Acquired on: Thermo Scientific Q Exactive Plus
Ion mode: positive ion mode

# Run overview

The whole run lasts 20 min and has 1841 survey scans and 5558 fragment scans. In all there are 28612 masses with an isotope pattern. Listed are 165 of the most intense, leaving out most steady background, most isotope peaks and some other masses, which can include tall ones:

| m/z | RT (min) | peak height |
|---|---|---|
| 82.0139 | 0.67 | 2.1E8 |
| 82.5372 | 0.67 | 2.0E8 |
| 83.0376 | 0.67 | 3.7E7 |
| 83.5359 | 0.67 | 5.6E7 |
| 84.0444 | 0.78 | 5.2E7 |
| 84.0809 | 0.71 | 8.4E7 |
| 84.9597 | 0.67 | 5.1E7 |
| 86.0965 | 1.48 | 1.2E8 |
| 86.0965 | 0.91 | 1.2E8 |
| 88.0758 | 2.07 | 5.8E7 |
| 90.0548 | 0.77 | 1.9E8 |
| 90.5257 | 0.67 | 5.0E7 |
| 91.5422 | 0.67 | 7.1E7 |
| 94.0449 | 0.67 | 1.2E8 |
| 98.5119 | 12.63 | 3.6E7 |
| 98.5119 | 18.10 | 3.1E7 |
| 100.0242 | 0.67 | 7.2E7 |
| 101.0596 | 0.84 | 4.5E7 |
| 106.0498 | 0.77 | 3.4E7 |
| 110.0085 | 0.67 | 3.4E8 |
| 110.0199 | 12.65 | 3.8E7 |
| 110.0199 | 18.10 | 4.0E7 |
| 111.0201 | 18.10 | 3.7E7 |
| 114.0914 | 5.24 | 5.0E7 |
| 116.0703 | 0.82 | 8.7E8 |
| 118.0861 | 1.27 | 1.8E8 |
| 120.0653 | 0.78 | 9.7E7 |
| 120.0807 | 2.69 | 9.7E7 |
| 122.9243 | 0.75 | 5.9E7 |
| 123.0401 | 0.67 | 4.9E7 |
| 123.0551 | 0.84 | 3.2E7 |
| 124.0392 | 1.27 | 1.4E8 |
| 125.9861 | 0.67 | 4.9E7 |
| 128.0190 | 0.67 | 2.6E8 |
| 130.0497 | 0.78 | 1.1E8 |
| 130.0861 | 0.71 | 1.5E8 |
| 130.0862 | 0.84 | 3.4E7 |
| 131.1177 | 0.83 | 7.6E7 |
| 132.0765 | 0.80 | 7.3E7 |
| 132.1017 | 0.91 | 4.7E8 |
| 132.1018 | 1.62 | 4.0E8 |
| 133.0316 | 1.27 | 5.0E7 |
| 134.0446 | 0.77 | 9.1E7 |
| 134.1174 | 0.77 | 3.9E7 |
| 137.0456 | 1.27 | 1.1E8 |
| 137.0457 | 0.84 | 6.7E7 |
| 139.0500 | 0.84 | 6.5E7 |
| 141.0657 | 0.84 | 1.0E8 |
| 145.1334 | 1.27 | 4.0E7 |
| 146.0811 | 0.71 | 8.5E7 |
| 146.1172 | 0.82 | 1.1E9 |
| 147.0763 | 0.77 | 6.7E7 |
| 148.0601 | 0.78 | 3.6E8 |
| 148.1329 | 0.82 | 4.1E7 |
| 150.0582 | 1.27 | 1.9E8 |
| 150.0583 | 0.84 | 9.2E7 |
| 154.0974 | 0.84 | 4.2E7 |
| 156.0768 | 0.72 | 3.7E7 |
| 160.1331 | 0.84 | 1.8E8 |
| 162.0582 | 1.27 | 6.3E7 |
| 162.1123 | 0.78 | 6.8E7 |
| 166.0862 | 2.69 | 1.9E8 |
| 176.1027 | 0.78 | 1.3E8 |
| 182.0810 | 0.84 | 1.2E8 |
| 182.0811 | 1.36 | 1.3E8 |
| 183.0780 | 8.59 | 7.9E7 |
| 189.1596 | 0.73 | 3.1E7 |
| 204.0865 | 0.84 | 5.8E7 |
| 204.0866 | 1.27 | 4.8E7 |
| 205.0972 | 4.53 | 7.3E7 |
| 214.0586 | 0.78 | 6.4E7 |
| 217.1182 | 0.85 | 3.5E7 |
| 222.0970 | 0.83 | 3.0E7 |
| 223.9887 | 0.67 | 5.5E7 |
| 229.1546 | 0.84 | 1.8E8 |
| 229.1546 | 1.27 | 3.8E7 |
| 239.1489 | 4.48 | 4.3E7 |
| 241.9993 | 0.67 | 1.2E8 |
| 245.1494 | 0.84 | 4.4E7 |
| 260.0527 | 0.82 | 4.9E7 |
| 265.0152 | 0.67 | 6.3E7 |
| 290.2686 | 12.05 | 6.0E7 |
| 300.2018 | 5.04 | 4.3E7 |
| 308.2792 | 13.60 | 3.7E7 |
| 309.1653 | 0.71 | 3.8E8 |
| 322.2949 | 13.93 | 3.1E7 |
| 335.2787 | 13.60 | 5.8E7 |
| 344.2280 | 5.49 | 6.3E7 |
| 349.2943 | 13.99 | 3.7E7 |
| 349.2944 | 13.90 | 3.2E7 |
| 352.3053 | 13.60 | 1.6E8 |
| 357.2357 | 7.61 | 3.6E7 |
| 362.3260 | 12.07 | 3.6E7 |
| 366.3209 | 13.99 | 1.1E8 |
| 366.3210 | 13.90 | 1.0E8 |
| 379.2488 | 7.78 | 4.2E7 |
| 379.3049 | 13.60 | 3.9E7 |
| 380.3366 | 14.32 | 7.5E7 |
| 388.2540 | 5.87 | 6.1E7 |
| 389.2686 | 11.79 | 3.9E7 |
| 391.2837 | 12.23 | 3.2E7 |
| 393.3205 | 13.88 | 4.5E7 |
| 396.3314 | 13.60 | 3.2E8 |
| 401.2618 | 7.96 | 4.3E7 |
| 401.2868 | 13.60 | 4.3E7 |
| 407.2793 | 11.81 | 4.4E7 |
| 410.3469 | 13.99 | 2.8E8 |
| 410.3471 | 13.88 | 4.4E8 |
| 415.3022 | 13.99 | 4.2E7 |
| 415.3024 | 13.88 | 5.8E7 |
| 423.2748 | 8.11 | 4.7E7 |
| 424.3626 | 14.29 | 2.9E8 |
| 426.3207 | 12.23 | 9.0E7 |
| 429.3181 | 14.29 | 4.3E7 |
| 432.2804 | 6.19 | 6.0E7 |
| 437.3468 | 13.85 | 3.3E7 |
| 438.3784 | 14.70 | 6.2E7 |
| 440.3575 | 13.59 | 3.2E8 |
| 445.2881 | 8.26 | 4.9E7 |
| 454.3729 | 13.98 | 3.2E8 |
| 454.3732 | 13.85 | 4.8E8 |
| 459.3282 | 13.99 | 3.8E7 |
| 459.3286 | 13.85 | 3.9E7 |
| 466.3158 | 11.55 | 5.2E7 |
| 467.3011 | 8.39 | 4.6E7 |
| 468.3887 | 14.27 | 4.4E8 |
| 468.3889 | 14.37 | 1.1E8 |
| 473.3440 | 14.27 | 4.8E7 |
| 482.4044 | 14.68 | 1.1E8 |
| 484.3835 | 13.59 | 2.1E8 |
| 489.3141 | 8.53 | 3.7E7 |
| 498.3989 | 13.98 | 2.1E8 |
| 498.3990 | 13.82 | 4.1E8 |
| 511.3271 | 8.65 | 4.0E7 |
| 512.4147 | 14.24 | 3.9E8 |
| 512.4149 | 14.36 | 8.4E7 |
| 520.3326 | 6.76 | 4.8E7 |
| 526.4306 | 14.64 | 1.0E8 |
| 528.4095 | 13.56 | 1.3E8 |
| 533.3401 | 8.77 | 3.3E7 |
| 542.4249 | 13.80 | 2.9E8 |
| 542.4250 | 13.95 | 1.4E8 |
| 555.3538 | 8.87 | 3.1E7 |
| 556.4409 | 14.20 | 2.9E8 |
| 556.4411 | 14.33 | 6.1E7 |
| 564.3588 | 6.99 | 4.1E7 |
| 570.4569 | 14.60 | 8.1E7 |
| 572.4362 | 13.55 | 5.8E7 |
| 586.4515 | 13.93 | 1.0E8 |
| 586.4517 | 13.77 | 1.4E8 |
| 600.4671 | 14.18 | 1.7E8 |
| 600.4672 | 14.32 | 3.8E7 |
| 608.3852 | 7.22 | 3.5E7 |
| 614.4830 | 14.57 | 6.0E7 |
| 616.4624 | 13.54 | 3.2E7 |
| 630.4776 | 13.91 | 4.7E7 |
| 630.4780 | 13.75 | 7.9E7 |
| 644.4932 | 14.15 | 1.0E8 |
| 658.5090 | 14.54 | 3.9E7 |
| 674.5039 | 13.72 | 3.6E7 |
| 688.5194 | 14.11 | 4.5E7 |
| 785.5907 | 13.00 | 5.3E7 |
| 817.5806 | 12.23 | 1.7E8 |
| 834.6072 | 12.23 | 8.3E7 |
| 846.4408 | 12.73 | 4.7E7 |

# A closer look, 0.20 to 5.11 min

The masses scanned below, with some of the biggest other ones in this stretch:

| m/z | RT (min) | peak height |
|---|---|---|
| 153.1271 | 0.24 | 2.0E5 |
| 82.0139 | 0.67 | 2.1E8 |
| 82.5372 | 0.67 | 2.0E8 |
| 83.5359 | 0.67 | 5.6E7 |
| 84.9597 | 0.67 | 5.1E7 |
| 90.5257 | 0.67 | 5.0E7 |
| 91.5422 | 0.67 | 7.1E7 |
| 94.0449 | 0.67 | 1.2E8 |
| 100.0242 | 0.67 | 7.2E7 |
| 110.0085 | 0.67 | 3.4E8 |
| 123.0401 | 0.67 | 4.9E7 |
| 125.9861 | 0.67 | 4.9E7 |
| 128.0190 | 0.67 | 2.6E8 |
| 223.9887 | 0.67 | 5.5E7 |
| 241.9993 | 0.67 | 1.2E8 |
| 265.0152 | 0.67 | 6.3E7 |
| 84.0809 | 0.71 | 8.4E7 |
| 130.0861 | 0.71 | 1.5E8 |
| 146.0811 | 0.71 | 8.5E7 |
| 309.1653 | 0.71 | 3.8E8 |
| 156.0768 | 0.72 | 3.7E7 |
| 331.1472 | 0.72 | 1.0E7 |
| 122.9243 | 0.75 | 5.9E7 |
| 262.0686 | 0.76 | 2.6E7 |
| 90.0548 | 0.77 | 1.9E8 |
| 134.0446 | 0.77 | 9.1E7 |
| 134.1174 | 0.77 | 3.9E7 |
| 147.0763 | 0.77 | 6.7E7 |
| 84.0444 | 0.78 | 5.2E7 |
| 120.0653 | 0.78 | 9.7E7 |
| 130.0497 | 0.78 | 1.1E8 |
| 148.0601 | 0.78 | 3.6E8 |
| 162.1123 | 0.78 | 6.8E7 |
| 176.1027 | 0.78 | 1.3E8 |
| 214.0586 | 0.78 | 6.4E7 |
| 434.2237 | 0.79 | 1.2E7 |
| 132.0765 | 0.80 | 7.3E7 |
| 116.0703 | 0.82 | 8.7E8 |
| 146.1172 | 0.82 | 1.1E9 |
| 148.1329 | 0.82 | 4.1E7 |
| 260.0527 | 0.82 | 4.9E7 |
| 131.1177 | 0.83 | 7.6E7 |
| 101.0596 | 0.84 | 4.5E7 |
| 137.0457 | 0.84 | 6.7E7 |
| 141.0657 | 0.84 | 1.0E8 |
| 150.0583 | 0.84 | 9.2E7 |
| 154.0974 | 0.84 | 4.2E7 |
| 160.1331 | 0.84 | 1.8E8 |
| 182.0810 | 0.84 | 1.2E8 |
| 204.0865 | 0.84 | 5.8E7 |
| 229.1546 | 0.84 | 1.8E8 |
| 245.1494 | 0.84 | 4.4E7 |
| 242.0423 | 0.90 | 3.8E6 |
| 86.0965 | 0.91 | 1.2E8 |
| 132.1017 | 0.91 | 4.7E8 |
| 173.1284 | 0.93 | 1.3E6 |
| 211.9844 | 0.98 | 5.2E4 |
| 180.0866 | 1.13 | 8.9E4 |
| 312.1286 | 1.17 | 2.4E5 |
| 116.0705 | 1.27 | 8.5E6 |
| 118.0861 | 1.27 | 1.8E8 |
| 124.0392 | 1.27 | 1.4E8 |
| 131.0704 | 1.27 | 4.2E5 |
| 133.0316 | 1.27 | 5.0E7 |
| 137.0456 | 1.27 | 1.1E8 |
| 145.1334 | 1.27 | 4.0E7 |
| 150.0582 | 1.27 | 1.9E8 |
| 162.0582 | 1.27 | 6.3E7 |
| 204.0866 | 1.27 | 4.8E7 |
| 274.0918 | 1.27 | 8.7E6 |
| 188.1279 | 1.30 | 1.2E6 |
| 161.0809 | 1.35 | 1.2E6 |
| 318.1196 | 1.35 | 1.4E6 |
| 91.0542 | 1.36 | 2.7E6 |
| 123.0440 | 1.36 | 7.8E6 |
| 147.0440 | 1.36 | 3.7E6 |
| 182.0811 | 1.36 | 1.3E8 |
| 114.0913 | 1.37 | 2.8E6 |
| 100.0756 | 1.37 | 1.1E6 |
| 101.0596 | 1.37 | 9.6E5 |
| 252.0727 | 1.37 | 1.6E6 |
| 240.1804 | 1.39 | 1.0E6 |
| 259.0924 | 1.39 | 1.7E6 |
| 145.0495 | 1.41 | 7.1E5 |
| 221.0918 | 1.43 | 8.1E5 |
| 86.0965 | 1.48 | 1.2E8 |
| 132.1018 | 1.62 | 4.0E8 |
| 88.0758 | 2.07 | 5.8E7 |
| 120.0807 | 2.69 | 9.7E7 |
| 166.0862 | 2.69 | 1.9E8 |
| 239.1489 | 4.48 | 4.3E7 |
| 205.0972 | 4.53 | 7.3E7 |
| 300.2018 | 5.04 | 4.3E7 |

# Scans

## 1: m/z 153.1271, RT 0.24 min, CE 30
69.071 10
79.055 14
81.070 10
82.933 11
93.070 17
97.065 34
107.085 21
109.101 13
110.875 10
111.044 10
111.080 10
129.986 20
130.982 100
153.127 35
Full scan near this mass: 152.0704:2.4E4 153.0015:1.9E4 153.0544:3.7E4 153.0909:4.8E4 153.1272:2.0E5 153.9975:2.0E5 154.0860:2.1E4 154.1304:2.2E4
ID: Composition C10H17O+; not identified further.

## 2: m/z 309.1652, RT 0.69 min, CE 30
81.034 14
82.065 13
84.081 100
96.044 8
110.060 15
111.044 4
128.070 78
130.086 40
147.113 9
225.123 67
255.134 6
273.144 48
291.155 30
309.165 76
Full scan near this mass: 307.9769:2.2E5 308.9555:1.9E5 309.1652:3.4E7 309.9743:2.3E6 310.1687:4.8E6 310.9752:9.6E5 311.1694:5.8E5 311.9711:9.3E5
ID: Neutral formula C12H24N2O7 ([M+H]+); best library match fructosyl-lysine, SMILES NC(CCCCNCC(=O)C(O)C(O)C(O)CO)C(=O)O. No standard was run, so an isomer is possible.
Assigned peaks: m/z 81.034 C5H5O+; m/z 82.065 C5H8N+; m/z 84.081 C5H10N+; m/z 96.044 C5H6NO+; m/z 110.060 C6H8NO+; m/z 111.044 C6H7O2+; m/z 128.070 C6H10NO2+; m/z 130.086 C6H12NO2+; m/z 147.113 C6H15N2O2+; m/z 225.123 C11H17N2O3+; m/z 255.134 C12H19N2O4+ (3 H2O lost); m/z 273.144 C12H21N2O5+ (2 H2O lost); m/z 291.155 C12H23N2O6+ (H2O lost); m/z 309.165 precursor

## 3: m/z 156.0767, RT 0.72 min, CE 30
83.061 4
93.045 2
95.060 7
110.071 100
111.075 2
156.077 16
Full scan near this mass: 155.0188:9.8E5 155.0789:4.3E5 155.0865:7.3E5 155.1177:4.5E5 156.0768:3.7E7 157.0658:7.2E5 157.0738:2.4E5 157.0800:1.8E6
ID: Composition C6H10N3O2+; not identified further.
Assigned peaks: m/z 95.060 C5H7N2+ (CH3NO2 lost); m/z 110.071 C5H8N3+ (CH2O2 lost); m/z 156.077 precursor

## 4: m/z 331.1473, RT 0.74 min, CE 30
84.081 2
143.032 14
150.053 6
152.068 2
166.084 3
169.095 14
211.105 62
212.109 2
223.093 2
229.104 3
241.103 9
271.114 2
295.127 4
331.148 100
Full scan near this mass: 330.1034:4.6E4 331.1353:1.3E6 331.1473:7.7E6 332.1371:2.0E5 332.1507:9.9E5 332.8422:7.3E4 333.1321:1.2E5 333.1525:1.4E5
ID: Comes out with scan 2, and together they fit one molecule, C12H24N2O7, as [M+H]+ there and [M+Na]+ here. The ion is then C12H24N2NaO7+.
Assigned peaks: m/z 143.032 C4H8NaO4+; m/z 150.053 C6H9NNaO2+; m/z 166.084 C7H13NNaO2+; m/z 169.095 C6H14N2NaO2+; m/z 211.105 C8H16N2NaO3+; m/z 241.103 C7H17N2O7+ (C5H7Na lost); m/z 331.148 precursor
Ranked candidates for C12H24N2O7 [M+Na]+: NC(CCCCNC(C=O)C(O)C(O)C(O)CO)C(=O)O, p=16%; NC(CCCCNC1OC(CO)C(O)C(O)C1O)C(=O)O, p=8%; NCCCCC(NC(C=O)C(O)C(O)C(O)CO)C(=O)O (in silico), p=5%; Glucoselysine, NC(CCCCNC1C(O)OC(CO)C(O)C1O)C(=O)O, p=3%; none of these, p=68%

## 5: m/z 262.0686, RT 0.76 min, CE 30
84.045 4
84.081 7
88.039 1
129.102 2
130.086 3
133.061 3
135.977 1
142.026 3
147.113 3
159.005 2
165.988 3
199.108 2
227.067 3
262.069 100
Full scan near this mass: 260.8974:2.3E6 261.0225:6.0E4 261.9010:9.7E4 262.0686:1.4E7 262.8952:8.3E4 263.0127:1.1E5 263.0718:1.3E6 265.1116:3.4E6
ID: Ion C8H17KNO6+, likely [M+K]+ of C8H17NO6; structure open. Likely class: Organooxygen compounds. This ion alone may not settle the call.
Assigned peaks: m/z 84.045 C4H6NO+; m/z 84.081 C5H10N+; m/z 88.039 C3H6NO2+; m/z 130.086 C6H12NO2+; m/z 142.026 C4H9KNO2+; m/z 159.005 C4H8KO4+; m/z 262.069 precursor

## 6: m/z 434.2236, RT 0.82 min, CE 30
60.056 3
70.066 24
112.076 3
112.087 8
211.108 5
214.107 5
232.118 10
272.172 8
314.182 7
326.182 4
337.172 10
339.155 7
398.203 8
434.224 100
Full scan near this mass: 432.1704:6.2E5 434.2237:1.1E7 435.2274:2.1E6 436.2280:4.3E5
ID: Ion C17H32N5O8+, likely [M+H]+ of C17H31N5O8; structure open.
Assigned peaks: m/z 70.066 C4H8N+; m/z 112.076 C6H10NO+; m/z 112.087 C5H10N3+; m/z 211.108 C10H15N2O3+; m/z 214.107 C10H16NO4+; m/z 232.118 C10H18NO5+; m/z 272.172 C11H22N5O3+; m/z 326.182 C14H24N5O4+; m/z 337.172 C12H25N4O7+ (C5H7NO lost); m/z 339.155 C16H23N2O6+; m/z 398.203 C17H28N5O6+ (2 H2O lost); m/z 434.224 precursor

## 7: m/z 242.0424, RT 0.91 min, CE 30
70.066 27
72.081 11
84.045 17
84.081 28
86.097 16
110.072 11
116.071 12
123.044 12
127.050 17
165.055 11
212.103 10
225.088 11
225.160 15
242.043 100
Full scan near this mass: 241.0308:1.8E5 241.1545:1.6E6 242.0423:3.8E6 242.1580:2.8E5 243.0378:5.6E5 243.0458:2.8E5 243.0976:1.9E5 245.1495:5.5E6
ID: Composition C8H13KNO5+; not identified further. This ion alone may not settle the call.
Assigned peaks: m/z 70.066 C4H8N+; m/z 72.081 C4H10N+; m/z 84.045 C4H6NO+; m/z 84.081 C5H10N+; m/z 86.097 C5H12N+; m/z 116.071 C5H10NO2+; m/z 123.044 C7H7O2+; m/z 242.043 precursor

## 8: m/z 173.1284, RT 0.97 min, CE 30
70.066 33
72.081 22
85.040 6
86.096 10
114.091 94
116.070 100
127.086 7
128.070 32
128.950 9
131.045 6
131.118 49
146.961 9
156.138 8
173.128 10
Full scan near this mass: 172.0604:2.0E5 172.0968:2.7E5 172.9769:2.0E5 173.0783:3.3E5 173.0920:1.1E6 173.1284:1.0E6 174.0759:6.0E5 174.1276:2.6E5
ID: Ion C8H17N2O2+, likely [M+H]+ of C8H16N2O2; structure open.
Assigned peaks: m/z 70.066 C4H8N+; m/z 72.081 C4H10N+; m/z 85.040 C3H5N2O+ (C5H12O lost); m/z 86.096 C5H12N+ (C3H5NO2 lost); m/z 114.091 C6H12NO+ (C2H5NO lost); m/z 116.070 C5H10NO2+ (C3H7N lost); m/z 127.086 C6H11N2O+ (C2H6O lost); m/z 128.070 C6H10NO2+ (C2H7N lost); m/z 131.118 C6H15N2O+ (C2H2O lost); m/z 173.128 precursor

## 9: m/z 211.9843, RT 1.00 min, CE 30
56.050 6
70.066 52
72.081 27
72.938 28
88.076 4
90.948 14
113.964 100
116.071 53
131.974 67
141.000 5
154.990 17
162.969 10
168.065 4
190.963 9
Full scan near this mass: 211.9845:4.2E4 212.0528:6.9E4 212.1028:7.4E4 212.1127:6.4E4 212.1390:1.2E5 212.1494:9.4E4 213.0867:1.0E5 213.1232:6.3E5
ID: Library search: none. No confident formula. The spectrum may be mixed.

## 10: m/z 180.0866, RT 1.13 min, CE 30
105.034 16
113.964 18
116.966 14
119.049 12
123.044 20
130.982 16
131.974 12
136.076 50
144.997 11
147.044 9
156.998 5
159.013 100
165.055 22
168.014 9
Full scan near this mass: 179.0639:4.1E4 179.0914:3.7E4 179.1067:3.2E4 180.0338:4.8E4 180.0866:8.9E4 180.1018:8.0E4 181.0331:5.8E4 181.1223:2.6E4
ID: Composition C6H14NO5+; not identified further. A better scan would help confirm this. Some main peaks are unassigned, so the spectrum may be mixed. The spectrum may be mixed.

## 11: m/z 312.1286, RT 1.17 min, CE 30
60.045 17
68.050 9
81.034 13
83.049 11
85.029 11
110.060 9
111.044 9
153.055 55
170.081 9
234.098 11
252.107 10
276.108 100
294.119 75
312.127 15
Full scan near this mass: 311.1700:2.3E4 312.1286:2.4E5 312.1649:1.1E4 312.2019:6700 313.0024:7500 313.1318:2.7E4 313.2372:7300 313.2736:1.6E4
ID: Ion C11H22NO9+, likely [M+H]+ of C11H21NO9; structure open. Likely class: Organooxygen compounds.
Assigned peaks: m/z 60.045 C2H6NO+; m/z 68.050 C4H6N+; m/z 81.034 C5H5O+; m/z 83.049 C5H7O+; m/z 85.029 C4H5O2+; m/z 110.060 C6H8NO+; m/z 111.044 C6H7O2+; m/z 153.055 C8H9O3+; m/z 170.081 C8H12NO3+; m/z 252.107 C9H18NO7+ (C2H4O2 lost); m/z 276.108 C11H18NO7+ (2 H2O lost); m/z 294.119 C11H20NO8+ (H2O lost); m/z 312.127 precursor
Ranked candidates for C11H21NO9 [M+H]+: 5-acetamido-2,4,6,7,8,9-hexahydroxynonanoic acid, CC(=O)NC(C(O)CC(O)C(=O)O)C(O)C(O)C(O)CO, p=44%; CC(=O)NC1C(O)CC(O)(C(O)O)OC1C(O)C(O)CO, p=3%; none of these, p=53%

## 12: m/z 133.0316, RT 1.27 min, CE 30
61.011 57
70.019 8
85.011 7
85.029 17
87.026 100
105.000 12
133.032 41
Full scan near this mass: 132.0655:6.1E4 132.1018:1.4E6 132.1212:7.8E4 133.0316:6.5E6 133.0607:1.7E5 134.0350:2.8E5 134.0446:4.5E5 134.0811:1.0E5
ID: Composition C5H9O2S+; not identified further.
Assigned peaks: m/z 61.011 C2H5S+ (C3H4O2 lost); m/z 85.011 C4H5S+ (CH4O2 lost); m/z 85.029 C4H5O2+ (CH4S lost); m/z 87.026 C4H7S+ (CH2O2 lost); m/z 105.000 C3H5O2S+ (C2H4 lost); m/z 133.032 precursor

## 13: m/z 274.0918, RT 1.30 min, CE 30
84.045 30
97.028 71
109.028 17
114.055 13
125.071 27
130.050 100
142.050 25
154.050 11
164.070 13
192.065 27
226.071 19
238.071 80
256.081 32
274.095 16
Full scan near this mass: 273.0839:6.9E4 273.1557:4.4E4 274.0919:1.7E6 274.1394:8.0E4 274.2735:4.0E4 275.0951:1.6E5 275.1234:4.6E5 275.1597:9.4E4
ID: Composition C11H16NO7+; not identified further. Likely class: Carboxylic acids and derivatives.
Assigned peaks: m/z 84.045 C4H6NO+; m/z 97.028 C5H5O2+; m/z 109.028 C6H5O2+; m/z 114.055 C5H8NO2+; m/z 130.050 C5H8NO3+; m/z 142.050 C6H8NO3+; m/z 154.050 C7H8NO3+; m/z 164.070 C9H10NO2+; m/z 192.065 C10H10NO3+; m/z 226.071 C10H12NO5+ (CH4O2 lost); m/z 238.071 C11H12NO5+ (2 H2O lost); m/z 256.081 C11H14NO6+ (H2O lost)
Ranked candidates for C11H17NO8 [M+H-H2O]+: N-Fructosyl pyroglutamate, O=C(O)C1CCC(=O)N1CC1(O)OC(CO)C(O)C1O, p=12%; O=C(O)C1CCC(=O)N1CC1(O)OCC(O)C(O)C1O, p=7%; O=C(CN1C(=O)CCC1C(=O)O)C(O)C(O)C(O)CO, p=4%; none of these, p=77%

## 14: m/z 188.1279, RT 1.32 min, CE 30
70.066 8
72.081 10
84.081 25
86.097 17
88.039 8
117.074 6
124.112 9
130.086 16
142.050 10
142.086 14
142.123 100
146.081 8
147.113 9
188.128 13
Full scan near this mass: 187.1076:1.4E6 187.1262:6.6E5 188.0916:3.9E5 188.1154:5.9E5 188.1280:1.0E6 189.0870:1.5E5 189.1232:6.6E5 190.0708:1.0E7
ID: Ion C9H18NO3+, likely [M+H]+ of C9H17NO3; structure open.
Assigned peaks: m/z 70.066 C4H8N+; m/z 72.081 C4H10N+; m/z 84.081 C5H10N+; m/z 86.097 C5H12N+; m/z 88.039 C3H6NO2+; m/z 124.112 C8H14N+ (CH2O2 + H2O lost); m/z 130.086 C6H12NO2+ (C3H6O lost); m/z 142.086 C7H12NO2+ (C2H6O lost); m/z 142.123 C8H16NO+ (CH2O2 lost); m/z 146.081 C6H12NO3+ (C3H6 lost); m/z 188.128 precursor
Ranked candidates for C9H17NO3 [M+H]+: 4-methyl-2-(propanoylamino)pentanoic acid, CCC(=O)NC(CC(C)C)C(=O)O, p=5%; 4-methyl-2-(2-oxopropylamino)pentanoic acid, CC(=O)CNC(CC(C)C)C(=O)O, p=5%; 3-methyl-2-(propanoylamino)pentanoic acid, CCC(=O)NC(C(=O)O)C(C)CC (in silico), p=4%; none of these, p=86%

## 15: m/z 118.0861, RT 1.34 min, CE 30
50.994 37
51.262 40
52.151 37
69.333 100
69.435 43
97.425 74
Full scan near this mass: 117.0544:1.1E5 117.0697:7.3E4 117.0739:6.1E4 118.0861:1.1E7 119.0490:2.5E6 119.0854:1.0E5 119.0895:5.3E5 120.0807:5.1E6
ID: Best ion formula, uncertain: C5H12NO2+. May be an in-source fragment. Some main peaks are unassigned, so the spectrum may be mixed.

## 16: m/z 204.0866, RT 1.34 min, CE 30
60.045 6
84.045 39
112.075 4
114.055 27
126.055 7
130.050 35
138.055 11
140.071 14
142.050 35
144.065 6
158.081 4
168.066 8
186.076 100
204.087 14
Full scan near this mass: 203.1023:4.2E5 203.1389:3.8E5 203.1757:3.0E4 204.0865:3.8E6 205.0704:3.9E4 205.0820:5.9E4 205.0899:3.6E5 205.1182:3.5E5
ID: Ion C8H14NO5+, likely [M+H]+ of C8H13NO5; structure open.
Assigned peaks: m/z 60.045 C2H6NO+; m/z 84.045 C4H6NO+; m/z 112.075 C6H10NO+ (C2H4O4 lost); m/z 114.055 C5H8NO2+ (C3H6O3 lost); m/z 126.055 C6H8NO2+ (C2H6O3 lost); m/z 130.050 C5H8NO3+ (C3H6O2 lost); m/z 138.055 C7H8NO2+; m/z 140.071 C7H10NO2+ (CH2O2 + H2O lost); m/z 142.050 C6H8NO3+ (C2H6O2 lost); m/z 144.065 C6H10NO3+ (C2H4O2 lost); m/z 168.066 C8H10NO3+ (2 H2O lost); m/z 186.076 C8H12NO4+ (H2O lost); m/z 204.087 precursor

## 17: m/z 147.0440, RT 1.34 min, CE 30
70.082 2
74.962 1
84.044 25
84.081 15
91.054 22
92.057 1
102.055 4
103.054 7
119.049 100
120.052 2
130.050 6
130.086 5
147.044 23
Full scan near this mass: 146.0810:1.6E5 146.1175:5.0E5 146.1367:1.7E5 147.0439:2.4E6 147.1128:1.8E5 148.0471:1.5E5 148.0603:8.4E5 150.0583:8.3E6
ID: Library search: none. No confident formula. Losses from the precursor: CO to 119.049. Small ions: 103.054 C8H7+, 91.054 C7H7+, 84.081 C5H10N+, 84.044 C4H6NO+.

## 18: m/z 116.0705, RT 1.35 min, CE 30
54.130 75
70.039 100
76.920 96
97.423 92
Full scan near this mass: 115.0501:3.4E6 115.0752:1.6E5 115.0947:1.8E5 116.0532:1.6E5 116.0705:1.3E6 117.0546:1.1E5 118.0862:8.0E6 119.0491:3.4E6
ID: Composition C5H10NO2+; not identified further. May be an in-source fragment. Some main peaks are unassigned, so the spectrum may be mixed.

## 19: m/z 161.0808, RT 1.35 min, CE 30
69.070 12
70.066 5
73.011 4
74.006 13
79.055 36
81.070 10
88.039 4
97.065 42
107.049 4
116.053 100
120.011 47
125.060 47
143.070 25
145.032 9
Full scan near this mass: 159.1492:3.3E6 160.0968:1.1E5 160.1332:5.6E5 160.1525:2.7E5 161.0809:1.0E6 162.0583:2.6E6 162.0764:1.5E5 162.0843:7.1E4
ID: Ion C7H13O4+, likely [M+H]+ of C7H12O4; structure open. A better scan would help confirm this.
Assigned peaks: m/z 69.070 C5H9+ (C2H4O4 lost); m/z 79.055 C6H7+; m/z 81.070 C6H9+ (CH4O4 lost); m/z 97.065 C6H9O+ (CH2O2 + H2O lost); m/z 125.060 C7H9O2+ (2 H2O lost); m/z 143.070 C7H11O3+ (H2O lost)
Ranked candidates for C7H12O4 [M+H]+: 3,4-dihydroxycyclohexane-1-carboxylic acid, O=C(O)C1CCC(O)C(O)C1, p=14%; none of these, p=86%

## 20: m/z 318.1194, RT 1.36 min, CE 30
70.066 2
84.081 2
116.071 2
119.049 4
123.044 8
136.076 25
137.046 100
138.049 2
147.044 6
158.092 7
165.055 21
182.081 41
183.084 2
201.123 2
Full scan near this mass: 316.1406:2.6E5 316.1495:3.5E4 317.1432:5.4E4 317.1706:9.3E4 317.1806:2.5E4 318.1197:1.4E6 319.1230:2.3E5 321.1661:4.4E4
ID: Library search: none. Tentative formulas, best first: C14H16N5O4+, score 0.81. If right, neutral C14H15N5O4, [M+H]+. Assuming C14H16N5O4+: fragment formulas: 182.081 C9H12NO3+, 165.055 C9H9O3+, 158.092 C6H12N3O2+, 147.044 C9H7O2+, 137.046 C5H5N4O+, 136.076 C8H10NO+, 123.044 C7H7O2+, 119.049 C8H7O+.

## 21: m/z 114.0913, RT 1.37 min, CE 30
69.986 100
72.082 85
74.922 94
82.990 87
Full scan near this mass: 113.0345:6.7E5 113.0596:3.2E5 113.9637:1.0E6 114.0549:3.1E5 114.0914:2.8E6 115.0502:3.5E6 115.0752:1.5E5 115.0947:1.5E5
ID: Composition C6H12NO+; not identified further. Some main peaks are unassigned, so the spectrum may be mixed.

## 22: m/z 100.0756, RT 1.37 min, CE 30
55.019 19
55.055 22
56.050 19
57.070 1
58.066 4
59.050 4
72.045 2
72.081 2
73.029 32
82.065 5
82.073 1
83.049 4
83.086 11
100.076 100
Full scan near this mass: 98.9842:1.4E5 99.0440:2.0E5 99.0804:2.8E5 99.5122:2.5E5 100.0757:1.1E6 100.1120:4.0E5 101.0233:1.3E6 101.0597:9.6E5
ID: Composition C5H10NO+; not identified further.
Assigned peaks: m/z 55.019 C3H3O+ (C2H7N lost); m/z 55.055 C4H7+ (CH3NO lost); m/z 56.050 C3H6N+ (C2H4O lost); m/z 58.066 C3H8N+ (C2H2O lost); m/z 59.050 C3H7O+ (C2H3N lost); m/z 72.045 C3H6NO+ (C2H4 lost); m/z 72.081 C4H10N+ (CO lost); m/z 82.065 C5H8N+ (H2O lost); m/z 83.049 C5H7O+ (NH3 lost); m/z 100.076 precursor
Ranked candidates for C5H11NO2 [M+H-H2O]+: 5-aminopentanoate, NCCCCC(=O)O, p=12%; none of these, p=88%

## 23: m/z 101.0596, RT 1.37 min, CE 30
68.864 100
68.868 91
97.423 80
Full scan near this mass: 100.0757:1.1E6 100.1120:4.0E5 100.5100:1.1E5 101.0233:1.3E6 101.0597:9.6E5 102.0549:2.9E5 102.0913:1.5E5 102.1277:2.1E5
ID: Best ion formula, uncertain: C5H9O2+. A better scan would help confirm this. Some main peaks are unassigned, so the spectrum may be mixed. The spectrum may be mixed.

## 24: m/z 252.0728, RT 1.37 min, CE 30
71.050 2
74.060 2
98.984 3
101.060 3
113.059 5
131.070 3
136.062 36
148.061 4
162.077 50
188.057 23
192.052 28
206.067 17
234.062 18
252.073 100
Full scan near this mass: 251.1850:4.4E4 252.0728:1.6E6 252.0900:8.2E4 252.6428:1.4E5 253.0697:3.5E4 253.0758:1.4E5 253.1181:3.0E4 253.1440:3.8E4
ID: Tentatively 2-(9H-purin-6-ylamino)butanedioic acid, O=C(O)CC(Nc1ncnc2[nH]cnc12)C(=O)O (C9H9N5O4, [M+H]+).
Assigned peaks: m/z 71.050 C4H7O+; m/z 113.059 C6H9O2+; m/z 136.062 C5H6N5+; m/z 148.061 C6H6N5+; m/z 162.077 C7H8N5+ (C2H2O4 lost); m/z 188.057 C8H6N5O+ (CH2O2 + H2O lost); m/z 192.052 C7H6N5O2+ (C2H4O2 lost); m/z 206.067 C8H8N5O2+ (CH2O2 lost); m/z 234.062 C9H8N5O3+ (H2O lost); m/z 252.073 precursor
Ranked candidates for C9H9N5O4 [M+H]+: 2-(9H-purin-6-ylamino)butanedioic acid, O=C(O)CC(Nc1ncnc2[nH]cnc12)C(=O)O, p=69%; none of these, p=31%

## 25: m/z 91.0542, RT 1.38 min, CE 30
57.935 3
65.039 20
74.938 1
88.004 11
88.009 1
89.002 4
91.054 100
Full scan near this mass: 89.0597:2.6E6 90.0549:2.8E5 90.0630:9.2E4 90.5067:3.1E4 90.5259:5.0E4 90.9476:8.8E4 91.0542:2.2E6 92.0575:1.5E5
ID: Best ion formula, uncertain: C7H7+.
Assigned peaks: m/z 65.039 C5H5+ (C2H2 lost); m/z 91.054 precursor

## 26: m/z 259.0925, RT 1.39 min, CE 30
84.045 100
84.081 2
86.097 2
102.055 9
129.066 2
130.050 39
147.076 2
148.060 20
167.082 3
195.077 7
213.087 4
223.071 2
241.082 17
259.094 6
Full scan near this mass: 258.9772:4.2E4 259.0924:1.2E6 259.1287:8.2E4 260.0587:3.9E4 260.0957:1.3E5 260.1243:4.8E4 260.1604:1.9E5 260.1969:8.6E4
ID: [M+H-H2O]+ of C10H16N2O7; a weak lead is Glu-glu, NC(CCC(=O)O)C(=O)NC(CCC(=O)O)C(=O)O or something close to it.
Assigned peaks: m/z 84.045 C4H6NO+; m/z 102.055 C4H8NO2+; m/z 130.050 C5H8NO3+; m/z 148.060 C5H10NO4+; m/z 195.077 C9H11N2O3+ (CH2O2 + H2O lost); m/z 241.082 C10H13N2O5+ (H2O lost); m/z 259.094 precursor

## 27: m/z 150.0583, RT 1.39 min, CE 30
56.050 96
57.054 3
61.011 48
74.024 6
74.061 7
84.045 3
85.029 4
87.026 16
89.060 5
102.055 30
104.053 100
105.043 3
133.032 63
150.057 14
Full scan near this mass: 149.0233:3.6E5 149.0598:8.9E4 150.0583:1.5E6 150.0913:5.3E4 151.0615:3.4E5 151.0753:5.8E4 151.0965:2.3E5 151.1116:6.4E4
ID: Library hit: Methionine; C5H11NO2S; [M+H]+; CSCCC(N)C(=O)O.
Assigned peaks: m/z 56.050 C3H6N+ (C2H6O2S lost); m/z 61.011 C2H5S+ (C3H7NO2 lost); m/z 74.024 C2H4NO2+ (C3H8S lost); m/z 74.061 C3H8NO+ (C2H4OS lost); m/z 84.045 C4H6NO+; m/z 85.029 C4H5O2+; m/z 87.026 C4H7S+ (CH5NO2 lost); m/z 102.055 C4H8NO2+ (CH4S lost); m/z 104.053 C4H10NS+ (CH2O2 lost); m/z 133.032 C5H9O2S+ (NH3 lost); m/z 150.057 precursor

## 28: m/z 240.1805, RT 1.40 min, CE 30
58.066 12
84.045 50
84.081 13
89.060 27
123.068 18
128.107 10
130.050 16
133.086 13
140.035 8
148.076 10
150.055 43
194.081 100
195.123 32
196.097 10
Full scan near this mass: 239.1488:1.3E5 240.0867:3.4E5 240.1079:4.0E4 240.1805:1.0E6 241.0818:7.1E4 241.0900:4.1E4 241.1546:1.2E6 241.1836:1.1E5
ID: Best ion formula, uncertain: C10H26NO5+. This spectrum alone may not be enough to confirm it.

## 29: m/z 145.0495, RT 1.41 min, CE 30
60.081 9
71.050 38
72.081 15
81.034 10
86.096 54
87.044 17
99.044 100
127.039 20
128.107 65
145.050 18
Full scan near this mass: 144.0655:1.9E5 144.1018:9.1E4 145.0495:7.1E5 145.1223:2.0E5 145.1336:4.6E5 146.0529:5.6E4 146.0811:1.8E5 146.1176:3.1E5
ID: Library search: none. No confident formula. Losses from the precursor: H2O to 127.039, CH2O2 to 99.044, C2H2O3 to 71.050. Small ions: 127.039 C6H7O3+, 99.044 C5H7O2+, 87.044 C4H7O2+, 81.034 C5H5O+, 71.050 C4H7O+.

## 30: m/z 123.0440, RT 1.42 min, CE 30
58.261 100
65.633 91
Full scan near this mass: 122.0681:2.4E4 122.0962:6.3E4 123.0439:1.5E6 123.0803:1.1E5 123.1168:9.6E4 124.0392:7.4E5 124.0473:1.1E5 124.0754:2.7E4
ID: Composition C7H7O2+; not identified further. May be an in-source fragment. Some main peaks are unassigned, so the spectrum may be mixed.

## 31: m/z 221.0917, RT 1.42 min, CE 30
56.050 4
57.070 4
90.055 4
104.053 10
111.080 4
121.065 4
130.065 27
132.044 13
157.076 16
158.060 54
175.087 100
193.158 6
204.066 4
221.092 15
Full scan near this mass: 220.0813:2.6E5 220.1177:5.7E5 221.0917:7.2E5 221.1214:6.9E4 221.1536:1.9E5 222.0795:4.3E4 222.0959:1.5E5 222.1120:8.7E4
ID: Tentatively Oxindolylalanine, NC(CC1C(=O)Nc2ccccc21)C(=O)O (C11H12N2O3, [M+H]+).
Assigned peaks: m/z 56.050 C3H6N+; m/z 90.055 C3H8NO2+; m/z 111.080 C7H11O+; m/z 130.065 C9H8N+ (C2H5NO3 lost); m/z 132.044 C8H6NO+ (C3H7NO2 lost); m/z 157.076 C10H9N2+ (CH2O2 + H2O lost); m/z 158.060 C10H8NO+ (CH5NO2 lost); m/z 175.087 C10H11N2O+ (CH2O2 lost); m/z 204.066 C11H10NO3+ (NH3 lost); m/z 221.092 precursor
Ranked candidates for C11H12N2O3 [M+H]+: Oxindolylalanine, NC(CC1C(=O)Nc2ccccc21)C(=O)O, p=62%; O=C(O)C1CC2c3ccccc3NOC2N1, p=4%; 2-(3-amino-2-oxo-3,4-dihydro-1H-quinolin-4-yl)acetic acid, NC1C(=O)Nc2ccccc2C1CC(=O)O, p=4%; O=C(O)C1CC2(O)c3ccccc3NC2N1, p=3%; none of these, p=27%

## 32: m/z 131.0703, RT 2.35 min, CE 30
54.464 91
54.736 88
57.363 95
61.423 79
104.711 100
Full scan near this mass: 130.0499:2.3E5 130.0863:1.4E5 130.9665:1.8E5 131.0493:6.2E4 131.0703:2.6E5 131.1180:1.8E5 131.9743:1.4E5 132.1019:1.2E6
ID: Best ion formula, uncertain: C6H11O3+. A better scan would help confirm this. Some main peaks are unassigned, so the spectrum may be mixed. The spectrum may be mixed.

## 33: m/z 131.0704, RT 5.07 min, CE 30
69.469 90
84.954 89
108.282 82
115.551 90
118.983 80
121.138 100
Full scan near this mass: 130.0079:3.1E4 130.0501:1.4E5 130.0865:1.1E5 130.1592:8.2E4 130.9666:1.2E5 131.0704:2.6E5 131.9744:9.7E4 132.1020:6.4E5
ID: Best ion formula, uncertain: C6H11O3+. Some main peaks are unassigned, so the spectrum may be mixed.

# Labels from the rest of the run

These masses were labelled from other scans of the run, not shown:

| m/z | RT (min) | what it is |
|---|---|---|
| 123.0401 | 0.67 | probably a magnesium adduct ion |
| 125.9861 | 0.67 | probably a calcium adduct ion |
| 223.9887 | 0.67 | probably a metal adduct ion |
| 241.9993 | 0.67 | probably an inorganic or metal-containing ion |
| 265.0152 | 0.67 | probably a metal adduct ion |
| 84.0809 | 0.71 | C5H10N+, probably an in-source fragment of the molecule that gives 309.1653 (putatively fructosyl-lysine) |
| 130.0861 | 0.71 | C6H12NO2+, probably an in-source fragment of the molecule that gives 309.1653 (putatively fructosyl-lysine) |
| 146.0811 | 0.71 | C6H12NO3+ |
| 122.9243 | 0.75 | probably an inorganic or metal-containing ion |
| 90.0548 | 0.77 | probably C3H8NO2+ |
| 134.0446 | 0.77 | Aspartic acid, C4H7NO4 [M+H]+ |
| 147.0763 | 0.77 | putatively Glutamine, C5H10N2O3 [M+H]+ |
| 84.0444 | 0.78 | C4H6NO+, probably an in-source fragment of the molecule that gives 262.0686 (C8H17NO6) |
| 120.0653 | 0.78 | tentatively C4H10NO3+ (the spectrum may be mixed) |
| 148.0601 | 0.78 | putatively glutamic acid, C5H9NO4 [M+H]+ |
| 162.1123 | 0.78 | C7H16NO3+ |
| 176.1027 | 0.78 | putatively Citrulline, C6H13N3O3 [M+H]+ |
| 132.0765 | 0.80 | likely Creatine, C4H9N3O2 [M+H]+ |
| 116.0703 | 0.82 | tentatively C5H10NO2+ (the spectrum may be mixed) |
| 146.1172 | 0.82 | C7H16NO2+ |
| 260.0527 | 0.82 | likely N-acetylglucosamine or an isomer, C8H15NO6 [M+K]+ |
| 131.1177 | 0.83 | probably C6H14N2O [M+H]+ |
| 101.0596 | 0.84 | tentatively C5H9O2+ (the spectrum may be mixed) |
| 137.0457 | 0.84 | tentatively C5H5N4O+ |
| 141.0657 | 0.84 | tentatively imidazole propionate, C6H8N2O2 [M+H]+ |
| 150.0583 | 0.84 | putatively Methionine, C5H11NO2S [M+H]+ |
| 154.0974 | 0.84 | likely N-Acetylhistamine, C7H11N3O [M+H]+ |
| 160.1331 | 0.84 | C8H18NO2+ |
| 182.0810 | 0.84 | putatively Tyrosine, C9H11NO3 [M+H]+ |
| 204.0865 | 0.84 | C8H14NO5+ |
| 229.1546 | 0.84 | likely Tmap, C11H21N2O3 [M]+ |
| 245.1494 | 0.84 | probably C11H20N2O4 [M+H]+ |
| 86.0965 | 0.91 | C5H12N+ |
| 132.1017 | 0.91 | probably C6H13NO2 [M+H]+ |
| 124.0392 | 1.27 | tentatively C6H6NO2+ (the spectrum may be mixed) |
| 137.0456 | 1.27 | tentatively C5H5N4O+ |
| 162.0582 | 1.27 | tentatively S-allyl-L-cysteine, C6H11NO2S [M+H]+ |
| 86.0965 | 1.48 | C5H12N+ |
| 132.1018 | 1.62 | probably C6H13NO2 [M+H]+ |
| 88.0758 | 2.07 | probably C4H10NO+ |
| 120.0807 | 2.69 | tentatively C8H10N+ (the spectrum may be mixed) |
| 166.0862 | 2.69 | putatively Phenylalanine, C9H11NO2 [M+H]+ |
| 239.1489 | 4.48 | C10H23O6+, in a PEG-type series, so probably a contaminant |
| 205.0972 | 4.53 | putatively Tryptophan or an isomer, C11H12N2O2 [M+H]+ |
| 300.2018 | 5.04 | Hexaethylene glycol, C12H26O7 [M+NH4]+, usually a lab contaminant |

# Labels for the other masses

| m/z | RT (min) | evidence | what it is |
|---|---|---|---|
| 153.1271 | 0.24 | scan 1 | probably C10H17O+ |
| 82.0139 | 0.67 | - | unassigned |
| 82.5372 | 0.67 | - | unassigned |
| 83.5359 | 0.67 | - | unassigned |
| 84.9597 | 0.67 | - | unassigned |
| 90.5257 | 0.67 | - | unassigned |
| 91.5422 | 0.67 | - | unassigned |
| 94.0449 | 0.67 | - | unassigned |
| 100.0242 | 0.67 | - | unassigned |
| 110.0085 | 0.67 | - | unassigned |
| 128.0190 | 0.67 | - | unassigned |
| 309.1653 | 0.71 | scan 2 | putatively fructosyl-lysine, C12H24N2O7 [M+H]+ |
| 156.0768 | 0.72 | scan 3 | C6H10N3O2+ |
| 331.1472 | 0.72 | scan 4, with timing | probably [M+Na]+ of the molecule that gives 309.1653 (putatively fructosyl-lysine) |
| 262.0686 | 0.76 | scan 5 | probably C8H17NO6 [M+K]+ |
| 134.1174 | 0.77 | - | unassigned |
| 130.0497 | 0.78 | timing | probably [M+H-NH3]+ of the molecule that gives 147.0763 (putatively Glutamine) |
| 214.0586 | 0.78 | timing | probably [M+K]+ of the molecule that gives 176.1027 (putatively Citrulline) |
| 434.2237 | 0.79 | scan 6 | probably C17H31N5O8 [M+H]+ |
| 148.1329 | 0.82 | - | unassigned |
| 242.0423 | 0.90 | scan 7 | probably C8H13KNO5+ |
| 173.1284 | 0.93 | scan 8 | probably C8H16N2O2 [M+H]+ |
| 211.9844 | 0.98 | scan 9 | unassigned |
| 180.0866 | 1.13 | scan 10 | probably C6H14NO5+ (the spectrum may be mixed) |
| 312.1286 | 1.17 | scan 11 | probably C11H21NO9 [M+H]+ |
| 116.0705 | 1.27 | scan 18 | probably C5H10NO2+ (the spectrum may be mixed) |
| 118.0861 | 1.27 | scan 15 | tentatively C5H12NO2+ (the spectrum may be mixed) |
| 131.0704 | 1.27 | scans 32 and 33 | tentatively C6H11O3+ (the spectrum may be mixed) |
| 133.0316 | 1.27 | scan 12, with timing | probably [M+H-NH3]+ of the molecule that gives 150.0582 (putatively Methionine) |
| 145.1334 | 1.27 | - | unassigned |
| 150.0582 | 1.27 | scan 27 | putatively Methionine, C5H11NO2S [M+H]+ |
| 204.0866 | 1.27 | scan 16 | probably C8H13NO5 [M+H]+ |
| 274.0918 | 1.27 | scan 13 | C11H16NO7+ |
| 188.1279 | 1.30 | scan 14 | probably C9H17NO3 [M+H]+ |
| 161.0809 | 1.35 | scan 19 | probably C7H12O4 [M+H]+ |
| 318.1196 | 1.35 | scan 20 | unassigned |
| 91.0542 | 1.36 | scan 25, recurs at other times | tentatively C7H7+ (perhaps background, or a peak's tail) |
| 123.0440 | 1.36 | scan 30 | probably C7H7O2+ (the spectrum may be mixed) |
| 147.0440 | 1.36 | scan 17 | unassigned |
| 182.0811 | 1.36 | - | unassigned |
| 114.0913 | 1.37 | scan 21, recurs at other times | probably C6H12NO+ (the spectrum may be mixed) (perhaps background, or a peak's tail) |
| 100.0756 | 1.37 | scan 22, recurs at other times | C5H10NO+ (perhaps background, or a peak's tail) |
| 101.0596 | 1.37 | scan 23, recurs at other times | tentatively C5H9O2+ (the spectrum may be mixed) (perhaps background, or a peak's tail) |
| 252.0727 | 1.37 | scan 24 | tentatively 2-(9H-purin-6-ylamino)butanedioic acid, C9H9N5O4 [M+H]+ |
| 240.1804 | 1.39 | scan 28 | tentatively C10H26NO5+ |
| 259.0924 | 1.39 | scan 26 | tentatively Glu-glu or an isomer, C10H16N2O7 [M+H-H2O]+ |
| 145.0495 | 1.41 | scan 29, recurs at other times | unassigned (perhaps background, or a peak's tail) |
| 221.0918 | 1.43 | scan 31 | tentatively Oxindolylalanine, C11H12N2O3 [M+H]+ |

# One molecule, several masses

- At 0.71 min, 4 masses probably come from one molecule, putatively fructosyl-lysine (C12H24N2O7): 309.1653 [M+H]+, 331.1472 [M+Na]+, 84.0809 fragment and 130.0861 fragment.
- At 0.76 min, 2 masses probably come from one molecule, C8H17NO6: 262.0686 [M+K]+ and 84.0444 fragment.
- At 0.77 min, 2 masses probably come from one molecule, putatively Glutamine (C5H10N2O3): 147.0763 [M+H]+ and 130.0497 [M+H-NH3]+.
- At 0.78 min, 2 masses probably come from one molecule, putatively Citrulline (C6H13N3O3): 176.1027 [M+H]+ and 214.0586 [M+K]+.
- At 1.27 min, 2 masses probably come from one molecule, putatively Methionine (C5H11NO2S): 150.0582 [M+H]+ and 133.0316 [M+H-NH3]+.